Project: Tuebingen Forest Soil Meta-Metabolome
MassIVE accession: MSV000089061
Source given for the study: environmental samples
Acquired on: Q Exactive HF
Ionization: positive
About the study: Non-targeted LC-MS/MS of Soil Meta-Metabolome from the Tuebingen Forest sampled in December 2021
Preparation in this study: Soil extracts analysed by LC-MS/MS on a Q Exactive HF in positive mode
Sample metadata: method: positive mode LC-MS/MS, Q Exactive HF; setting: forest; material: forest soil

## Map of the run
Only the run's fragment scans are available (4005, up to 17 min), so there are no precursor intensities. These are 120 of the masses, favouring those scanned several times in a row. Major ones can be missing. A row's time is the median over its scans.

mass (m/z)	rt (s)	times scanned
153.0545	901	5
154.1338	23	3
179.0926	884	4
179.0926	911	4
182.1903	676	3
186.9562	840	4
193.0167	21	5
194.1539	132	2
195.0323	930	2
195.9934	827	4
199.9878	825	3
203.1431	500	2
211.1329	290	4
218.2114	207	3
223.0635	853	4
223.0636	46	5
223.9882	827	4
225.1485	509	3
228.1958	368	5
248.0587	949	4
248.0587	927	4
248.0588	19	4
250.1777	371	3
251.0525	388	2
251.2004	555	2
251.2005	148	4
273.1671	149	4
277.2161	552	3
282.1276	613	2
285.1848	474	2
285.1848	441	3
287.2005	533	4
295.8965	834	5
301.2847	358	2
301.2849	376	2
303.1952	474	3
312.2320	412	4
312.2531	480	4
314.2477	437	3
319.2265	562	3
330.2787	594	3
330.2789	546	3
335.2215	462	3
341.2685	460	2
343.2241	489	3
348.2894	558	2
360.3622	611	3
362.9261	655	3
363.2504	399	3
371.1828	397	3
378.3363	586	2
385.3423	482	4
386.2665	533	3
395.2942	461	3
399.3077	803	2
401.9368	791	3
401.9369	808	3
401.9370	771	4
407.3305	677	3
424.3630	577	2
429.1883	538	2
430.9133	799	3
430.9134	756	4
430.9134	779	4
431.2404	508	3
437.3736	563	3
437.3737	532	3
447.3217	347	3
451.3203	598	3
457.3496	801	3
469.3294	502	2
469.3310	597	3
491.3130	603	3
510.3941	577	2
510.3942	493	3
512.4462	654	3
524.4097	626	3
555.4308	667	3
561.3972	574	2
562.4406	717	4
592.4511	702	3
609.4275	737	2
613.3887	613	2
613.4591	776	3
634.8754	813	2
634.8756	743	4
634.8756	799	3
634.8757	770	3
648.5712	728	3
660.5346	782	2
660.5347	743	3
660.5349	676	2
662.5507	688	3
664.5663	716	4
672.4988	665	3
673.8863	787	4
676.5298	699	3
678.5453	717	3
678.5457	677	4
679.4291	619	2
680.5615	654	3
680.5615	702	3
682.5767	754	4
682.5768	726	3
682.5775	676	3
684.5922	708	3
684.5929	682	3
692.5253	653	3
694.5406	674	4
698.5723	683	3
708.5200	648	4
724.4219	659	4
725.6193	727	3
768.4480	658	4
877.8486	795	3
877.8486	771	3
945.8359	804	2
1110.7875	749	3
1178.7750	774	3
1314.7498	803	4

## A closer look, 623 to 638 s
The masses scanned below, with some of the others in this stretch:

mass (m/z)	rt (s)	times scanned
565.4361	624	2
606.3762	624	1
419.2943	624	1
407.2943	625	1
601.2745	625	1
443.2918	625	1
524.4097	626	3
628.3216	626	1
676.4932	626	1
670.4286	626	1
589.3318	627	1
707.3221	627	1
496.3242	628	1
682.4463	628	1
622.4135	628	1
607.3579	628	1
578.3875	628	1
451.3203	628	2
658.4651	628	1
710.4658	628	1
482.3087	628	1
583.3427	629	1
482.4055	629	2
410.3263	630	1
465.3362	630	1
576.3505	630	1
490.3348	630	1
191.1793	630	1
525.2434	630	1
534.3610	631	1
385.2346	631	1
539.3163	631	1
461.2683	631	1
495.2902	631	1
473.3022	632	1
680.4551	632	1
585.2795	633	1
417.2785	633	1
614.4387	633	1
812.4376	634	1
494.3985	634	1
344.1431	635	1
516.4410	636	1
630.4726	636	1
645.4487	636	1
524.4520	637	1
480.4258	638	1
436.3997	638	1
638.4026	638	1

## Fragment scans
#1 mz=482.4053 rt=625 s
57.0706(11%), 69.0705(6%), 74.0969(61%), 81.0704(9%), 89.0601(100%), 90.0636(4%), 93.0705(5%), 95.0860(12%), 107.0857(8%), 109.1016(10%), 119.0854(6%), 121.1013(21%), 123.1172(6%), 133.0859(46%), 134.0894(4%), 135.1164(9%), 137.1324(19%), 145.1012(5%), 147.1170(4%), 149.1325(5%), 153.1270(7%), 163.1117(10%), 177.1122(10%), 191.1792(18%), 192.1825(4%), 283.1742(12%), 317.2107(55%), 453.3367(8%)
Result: Ion formula C25H56NO7+; adduct and structure open. Estimated probability 0.95. Likely class: Organooxygen compounds.
Assigned peaks:
  191.1792 C14H23+
  163.1117 C11H15O+
  153.1270 C10H17O+
  149.1325 C11H17+
  147.1170 C11H15+
  145.1012 C11H13+
  137.1324 C10H17+
  123.1172 C9H15+
  119.0854 C9H11+
  109.1016 C8H13+
  107.0857 C8H11+
  95.0860 C7H11+
  93.0705 C7H9+
  81.0704 C6H9+
  69.0705 C5H9+
  57.0706 C4H9+

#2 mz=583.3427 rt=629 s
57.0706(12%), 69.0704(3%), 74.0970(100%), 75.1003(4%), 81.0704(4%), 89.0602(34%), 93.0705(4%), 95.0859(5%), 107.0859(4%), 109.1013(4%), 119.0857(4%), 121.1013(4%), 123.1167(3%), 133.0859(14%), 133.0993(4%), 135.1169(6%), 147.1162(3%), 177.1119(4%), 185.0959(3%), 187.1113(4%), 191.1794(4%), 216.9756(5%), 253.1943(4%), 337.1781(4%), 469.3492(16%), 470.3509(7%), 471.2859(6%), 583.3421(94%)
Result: Low-mass fragments fit 89.0602 C4H9O2+.

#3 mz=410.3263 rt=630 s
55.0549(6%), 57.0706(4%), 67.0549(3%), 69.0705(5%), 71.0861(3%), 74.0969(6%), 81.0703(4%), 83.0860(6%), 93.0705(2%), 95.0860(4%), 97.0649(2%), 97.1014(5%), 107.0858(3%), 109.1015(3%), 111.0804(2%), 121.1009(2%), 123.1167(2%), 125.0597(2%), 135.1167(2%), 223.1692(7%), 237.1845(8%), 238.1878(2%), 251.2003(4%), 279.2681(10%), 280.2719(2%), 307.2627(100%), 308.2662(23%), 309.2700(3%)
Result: C24H44NO4+; most likely C24H40O4 as [M+NH4]+. No structure assigned. Estimated probability 0.72.
Assigned peaks:
  307.2627 C20H35O2+ (loss of C4H9NO2)
  279.2681 C19H35O+ (loss of C5H9NO3)
  237.1845 C15H25O2+ (loss of C9H19NO2)
  223.1692 C14H23O2+ (loss of C10H21NO2)
  97.1014 C7H13+
  83.0860 C6H11+
  81.0703 C6H9+
  69.0705 C5H9+
  57.0706 C4H9+
  55.0549 C4H7+

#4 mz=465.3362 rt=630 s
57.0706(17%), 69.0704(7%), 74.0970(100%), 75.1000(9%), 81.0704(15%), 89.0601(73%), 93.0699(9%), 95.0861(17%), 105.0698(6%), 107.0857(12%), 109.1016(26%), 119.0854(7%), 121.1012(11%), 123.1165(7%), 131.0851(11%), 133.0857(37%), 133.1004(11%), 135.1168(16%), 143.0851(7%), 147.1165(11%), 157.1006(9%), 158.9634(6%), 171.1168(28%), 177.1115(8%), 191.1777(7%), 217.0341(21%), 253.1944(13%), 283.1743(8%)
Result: Low-mass fragments fit 171.1168 C13H15+, 123.1165 C9H15+, 119.0854 C9H11+, 109.1016 C8H13+, 107.0857 C8H11+, 105.0698 C8H9+, 95.0861 C7H11+, 93.0699 C7H9+, 89.0601 C4H9O2+, 81.0704 C6H9+, 74.0970 C4H12N+, 69.0704 C5H9+.

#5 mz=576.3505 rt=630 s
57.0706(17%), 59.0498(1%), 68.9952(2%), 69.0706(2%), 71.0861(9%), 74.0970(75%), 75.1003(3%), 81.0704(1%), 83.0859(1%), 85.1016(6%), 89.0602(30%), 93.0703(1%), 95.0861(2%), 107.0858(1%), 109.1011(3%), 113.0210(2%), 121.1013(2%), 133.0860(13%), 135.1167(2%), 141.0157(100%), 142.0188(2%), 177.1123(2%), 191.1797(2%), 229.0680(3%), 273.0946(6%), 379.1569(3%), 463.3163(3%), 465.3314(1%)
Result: Low-mass fragments fit 89.0602 C4H9O2+, 85.1016 C6H13+.

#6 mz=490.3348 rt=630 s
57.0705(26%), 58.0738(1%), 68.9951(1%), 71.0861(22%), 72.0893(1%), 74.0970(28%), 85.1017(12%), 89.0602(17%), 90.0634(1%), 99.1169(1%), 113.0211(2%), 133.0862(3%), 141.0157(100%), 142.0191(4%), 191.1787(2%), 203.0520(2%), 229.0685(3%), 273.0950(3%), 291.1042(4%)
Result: Candidate ion formulas, none certain: C23H49NNaO8+ 0.45. Low-mass fragments fit 89.0602 C4H9O2+, 85.1017 C6H13+, 74.0970 C4H12N+.

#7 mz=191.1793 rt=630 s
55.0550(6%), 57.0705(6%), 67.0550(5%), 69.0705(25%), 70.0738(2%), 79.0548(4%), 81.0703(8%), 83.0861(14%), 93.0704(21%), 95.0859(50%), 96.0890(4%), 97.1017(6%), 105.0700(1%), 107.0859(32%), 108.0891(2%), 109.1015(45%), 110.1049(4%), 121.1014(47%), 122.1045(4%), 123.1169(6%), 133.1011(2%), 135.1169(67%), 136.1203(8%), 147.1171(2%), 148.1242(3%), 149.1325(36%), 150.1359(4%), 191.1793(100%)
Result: Ion formula C14H23+; adduct and structure open. Estimated probability 1.00.
Assigned peaks:
  191.1793 C14H23+ (precursor)
  149.1325 C11H17+ (loss of C3H6)
  123.1169 C9H15+ (loss of C5H8)
  109.1015 C8H13+ (loss of C6H10)
  107.0859 C8H11+ (loss of C6H12)
  97.1017 C7H13+ (loss of C7H10)
  95.0859 C7H11+ (loss of C7H12)
  93.0704 C7H9+ (loss of C7H14)
  83.0861 C6H11+ (loss of C8H12)
  81.0703 C6H9+ (loss of C8H14)
  79.0548 C6H7+ (loss of C8H16)
  69.0705 C5H9+ (loss of C9H14)
  67.0550 C5H7+ (loss of C9H16)
  57.0705 C4H9+ (loss of C10H14)
  55.0550 C4H7+ (loss of C10H16)

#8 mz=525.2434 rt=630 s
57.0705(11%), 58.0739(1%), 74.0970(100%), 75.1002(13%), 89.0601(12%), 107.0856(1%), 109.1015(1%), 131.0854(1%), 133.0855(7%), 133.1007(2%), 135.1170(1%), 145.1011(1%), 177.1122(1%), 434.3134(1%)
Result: Low-mass fragments fit 89.0601 C4H9O2+, 74.0970 C4H12N+.

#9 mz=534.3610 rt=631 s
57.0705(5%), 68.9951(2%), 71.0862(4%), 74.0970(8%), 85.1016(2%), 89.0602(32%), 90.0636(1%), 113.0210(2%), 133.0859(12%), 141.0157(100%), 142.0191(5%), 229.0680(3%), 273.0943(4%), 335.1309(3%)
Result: Candidate ion formulas, none certain: C25H53NNaO9+ 0.57. The first would be C25H53NO9 as [M+Na]+. Under C25H53NNaO9+: peaks explained: 89.0602 C4H9O2+, 74.0970 C4H12N+, 57.0705 C4H9+.

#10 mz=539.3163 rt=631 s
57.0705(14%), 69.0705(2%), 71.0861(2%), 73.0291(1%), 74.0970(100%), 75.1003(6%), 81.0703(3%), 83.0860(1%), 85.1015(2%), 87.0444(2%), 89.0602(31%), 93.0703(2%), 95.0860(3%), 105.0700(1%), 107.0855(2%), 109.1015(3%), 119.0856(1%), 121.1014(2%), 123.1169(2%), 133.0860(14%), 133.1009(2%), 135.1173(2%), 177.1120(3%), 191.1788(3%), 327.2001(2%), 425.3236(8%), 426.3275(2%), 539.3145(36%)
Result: Low-mass fragments fit 89.0602 C4H9O2+.

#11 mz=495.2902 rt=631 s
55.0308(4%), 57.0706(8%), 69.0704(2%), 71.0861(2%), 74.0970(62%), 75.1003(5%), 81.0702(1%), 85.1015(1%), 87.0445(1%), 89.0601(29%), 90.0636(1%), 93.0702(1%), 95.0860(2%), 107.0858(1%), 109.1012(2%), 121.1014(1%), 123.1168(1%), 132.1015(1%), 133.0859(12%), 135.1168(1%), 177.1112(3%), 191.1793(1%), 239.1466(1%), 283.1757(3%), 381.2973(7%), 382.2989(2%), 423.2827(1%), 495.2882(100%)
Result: Candidate ion formulas, none certain: C22H43N2O10+ 0.11. Low-mass fragments fit 89.0601 C4H9O2+, 74.0970 C4H12N+.

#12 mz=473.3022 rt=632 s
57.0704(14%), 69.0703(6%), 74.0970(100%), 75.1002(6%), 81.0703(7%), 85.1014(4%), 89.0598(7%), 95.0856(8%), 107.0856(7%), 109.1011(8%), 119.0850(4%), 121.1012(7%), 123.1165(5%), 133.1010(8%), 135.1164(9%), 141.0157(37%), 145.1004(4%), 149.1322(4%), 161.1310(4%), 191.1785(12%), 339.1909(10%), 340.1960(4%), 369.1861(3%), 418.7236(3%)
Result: Tentative composition C30H42NaO3+. This ion alone may not settle the call. Some main peaks are unassigned, so the spectrum may be mixed.

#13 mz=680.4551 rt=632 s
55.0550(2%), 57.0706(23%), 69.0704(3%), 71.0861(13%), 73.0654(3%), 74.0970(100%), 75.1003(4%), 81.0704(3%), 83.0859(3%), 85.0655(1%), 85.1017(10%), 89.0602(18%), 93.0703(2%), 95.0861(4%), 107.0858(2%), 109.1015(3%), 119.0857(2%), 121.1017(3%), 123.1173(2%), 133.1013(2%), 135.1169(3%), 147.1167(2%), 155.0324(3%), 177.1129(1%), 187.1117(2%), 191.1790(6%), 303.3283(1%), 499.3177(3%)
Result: Low-mass fragments fit 89.0602 C4H9O2+, 85.1017 C6H13+.

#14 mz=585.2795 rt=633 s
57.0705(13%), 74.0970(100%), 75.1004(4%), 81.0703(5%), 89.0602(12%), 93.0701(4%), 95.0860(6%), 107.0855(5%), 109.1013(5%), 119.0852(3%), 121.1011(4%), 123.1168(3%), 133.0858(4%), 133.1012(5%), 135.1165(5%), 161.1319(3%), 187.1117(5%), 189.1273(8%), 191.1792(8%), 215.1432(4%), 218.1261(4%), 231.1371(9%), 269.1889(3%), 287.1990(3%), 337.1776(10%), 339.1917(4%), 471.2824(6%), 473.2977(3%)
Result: Low-mass fragments fit 109.1013 C8H13+, 95.0860 C7H11+, 89.0602 C4H9O2+, 74.0970 C4H12N+.

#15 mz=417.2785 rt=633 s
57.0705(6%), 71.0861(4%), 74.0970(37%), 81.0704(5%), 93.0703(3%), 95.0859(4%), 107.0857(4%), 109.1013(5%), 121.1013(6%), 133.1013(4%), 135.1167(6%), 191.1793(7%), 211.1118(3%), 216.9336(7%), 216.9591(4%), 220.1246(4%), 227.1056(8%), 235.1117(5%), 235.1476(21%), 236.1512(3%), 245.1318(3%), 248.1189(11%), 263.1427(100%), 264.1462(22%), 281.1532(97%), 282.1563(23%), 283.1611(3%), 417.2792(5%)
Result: Candidate ion formulas, none certain: C21H41N2O4S+ 0.12. Low-mass fragments fit 74.0970 C4H12N+.

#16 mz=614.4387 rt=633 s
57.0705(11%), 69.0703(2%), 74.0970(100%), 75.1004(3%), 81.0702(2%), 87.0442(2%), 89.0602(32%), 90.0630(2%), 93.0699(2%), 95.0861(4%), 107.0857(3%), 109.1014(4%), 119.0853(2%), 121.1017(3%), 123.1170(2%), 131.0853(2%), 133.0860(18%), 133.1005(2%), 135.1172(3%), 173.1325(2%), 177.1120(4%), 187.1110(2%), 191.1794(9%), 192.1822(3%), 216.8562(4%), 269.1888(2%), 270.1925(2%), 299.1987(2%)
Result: Low-mass fragments fit 89.0602 C4H9O2+.

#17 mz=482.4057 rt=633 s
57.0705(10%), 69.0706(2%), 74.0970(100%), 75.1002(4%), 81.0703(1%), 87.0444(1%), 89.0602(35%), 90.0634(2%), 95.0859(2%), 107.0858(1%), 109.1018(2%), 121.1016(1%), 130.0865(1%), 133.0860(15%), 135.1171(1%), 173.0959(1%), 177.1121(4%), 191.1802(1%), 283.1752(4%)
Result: Ion formula C25H56NO7+; adduct and structure open. Estimated probability 0.95. Likely class: Organooxygen compounds.
Assigned peaks:
  283.1752 C12H27O7+ (loss of C13H29N)
  57.0705 C4H9+

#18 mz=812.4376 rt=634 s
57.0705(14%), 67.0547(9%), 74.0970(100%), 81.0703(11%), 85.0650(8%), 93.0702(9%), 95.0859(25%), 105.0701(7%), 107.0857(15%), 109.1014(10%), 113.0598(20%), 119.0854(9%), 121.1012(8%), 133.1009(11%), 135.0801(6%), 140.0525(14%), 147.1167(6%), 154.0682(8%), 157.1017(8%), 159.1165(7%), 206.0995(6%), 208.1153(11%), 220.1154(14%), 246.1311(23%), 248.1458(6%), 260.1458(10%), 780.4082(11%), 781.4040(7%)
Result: Low-mass fragments fit 159.1165 C12H15+, 157.1017 C12H13+, 147.1167 C11H15+, 135.0801 C9H11O+, 119.0854 C9H11+, 113.0598 C6H9O2+, 109.1014 C8H13+, 107.0857 C8H11+, 105.0701 C8H9+, 95.0859 C7H11+, 93.0702 C7H9+, 85.0650 C5H9O+, 81.0703 C6H9+, 74.0970 C4H12N+, 67.0547 C5H7+.

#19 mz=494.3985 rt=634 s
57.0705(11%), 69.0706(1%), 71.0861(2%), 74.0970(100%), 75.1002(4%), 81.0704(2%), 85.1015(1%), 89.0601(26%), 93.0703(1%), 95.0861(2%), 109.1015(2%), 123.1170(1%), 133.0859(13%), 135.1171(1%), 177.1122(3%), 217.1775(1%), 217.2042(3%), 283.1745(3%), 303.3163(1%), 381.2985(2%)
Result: Tentative composition C33H52NO2+. Estimated probability 0.59.
Assigned peaks:
  74.0970 C4H12N+
  57.0705 C4H9+

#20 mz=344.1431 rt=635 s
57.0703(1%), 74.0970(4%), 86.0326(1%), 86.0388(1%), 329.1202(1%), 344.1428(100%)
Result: Candidate ion formulas, none certain: C26H18N+ 0.83. Low-mass fragments fit 74.0970 C4H12N+, 57.0703 C4H9+.

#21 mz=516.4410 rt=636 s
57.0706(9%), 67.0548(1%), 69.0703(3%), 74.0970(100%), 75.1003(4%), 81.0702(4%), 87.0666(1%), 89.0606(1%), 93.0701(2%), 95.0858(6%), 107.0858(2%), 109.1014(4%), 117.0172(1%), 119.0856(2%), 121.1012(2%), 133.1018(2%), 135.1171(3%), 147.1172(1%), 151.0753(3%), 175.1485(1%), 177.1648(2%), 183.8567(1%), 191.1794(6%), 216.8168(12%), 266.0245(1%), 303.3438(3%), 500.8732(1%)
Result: Tentative composition C33H58NO3+. Estimated probability 0.83. Likely class: Steroids and steroid derivatives.
Assigned peaks:
  191.1794 C14H23+
  95.0858 C7H11+
  74.0970 C4H12N+
  57.0706 C4H9+

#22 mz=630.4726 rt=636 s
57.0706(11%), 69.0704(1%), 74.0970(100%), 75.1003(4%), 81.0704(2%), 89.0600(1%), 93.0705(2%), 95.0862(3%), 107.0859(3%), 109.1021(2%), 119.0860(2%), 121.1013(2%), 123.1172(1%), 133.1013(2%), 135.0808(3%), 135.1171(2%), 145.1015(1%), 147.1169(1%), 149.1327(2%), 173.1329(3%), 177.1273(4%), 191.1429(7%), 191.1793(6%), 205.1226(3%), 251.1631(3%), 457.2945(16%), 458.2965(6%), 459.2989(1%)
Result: Tentative composition C38H64NO6+. Estimated probability 0.57.
Assigned peaks:
  457.2945 C28H41O5+ (loss of C10H23NO)
  191.1793 C14H23+
  191.1429 C13H19O+
  177.1273 C12H17O+
  57.0706 C4H9+

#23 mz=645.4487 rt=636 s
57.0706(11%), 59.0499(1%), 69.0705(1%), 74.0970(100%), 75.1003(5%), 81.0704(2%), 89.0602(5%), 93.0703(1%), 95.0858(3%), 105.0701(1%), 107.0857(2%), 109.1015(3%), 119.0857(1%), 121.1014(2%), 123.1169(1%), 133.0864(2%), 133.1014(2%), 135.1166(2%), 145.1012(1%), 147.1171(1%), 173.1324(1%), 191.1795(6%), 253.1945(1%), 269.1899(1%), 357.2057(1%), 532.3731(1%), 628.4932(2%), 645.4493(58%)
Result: Ion formula C40H62NaO5+; adduct and structure open. This ion alone may not settle the call. Some main peaks are unassigned, so the spectrum may be mixed.

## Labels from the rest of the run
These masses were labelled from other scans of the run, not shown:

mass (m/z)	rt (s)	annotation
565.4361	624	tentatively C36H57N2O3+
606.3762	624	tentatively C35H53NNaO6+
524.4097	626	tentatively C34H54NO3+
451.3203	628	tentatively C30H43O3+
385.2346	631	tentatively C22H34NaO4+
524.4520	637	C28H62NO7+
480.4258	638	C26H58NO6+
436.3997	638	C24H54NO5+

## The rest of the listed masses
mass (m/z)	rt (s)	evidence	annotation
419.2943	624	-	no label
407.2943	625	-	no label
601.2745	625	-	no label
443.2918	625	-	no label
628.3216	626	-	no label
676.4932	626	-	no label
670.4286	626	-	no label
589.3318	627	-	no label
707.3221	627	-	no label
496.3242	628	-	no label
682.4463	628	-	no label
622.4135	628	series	probably a PEG-type polymer or detergent, one of a series with steps of C2H4O
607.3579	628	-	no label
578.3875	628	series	probably a PEG-type polymer or detergent, one of a series with steps of C2H4O
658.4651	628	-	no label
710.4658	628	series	probably a PEG-type polymer or detergent, one of a series with steps of C2H4O
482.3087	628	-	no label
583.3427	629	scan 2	no label
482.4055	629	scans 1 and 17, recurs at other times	C25H56NO7+ (perhaps background, or a peak's tail)
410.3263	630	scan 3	probably C24H40O4 [M+NH4]+
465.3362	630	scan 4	no label
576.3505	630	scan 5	no label
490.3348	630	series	probably a PEG-type polymer or detergent, one of a series with steps of C2H4O
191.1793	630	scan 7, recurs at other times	C14H23+ (perhaps background, or a peak's tail)
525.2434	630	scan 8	no label
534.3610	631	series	probably a PEG-type polymer or detergent, one of a series with steps of C2H4O
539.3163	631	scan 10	no label
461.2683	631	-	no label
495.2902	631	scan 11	no label
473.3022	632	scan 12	tentatively C30H42NaO3+ (the spectrum may be mixed)
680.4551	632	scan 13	no label
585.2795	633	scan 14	no label
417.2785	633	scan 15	no label
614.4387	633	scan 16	no label
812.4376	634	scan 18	no label
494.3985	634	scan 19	tentatively C33H52NO2+
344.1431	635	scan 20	no label
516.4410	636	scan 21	tentatively C33H58NO3+
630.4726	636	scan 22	tentatively C38H64NO6+
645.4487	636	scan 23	probably C40H62NaO5+ (the spectrum may be mixed)
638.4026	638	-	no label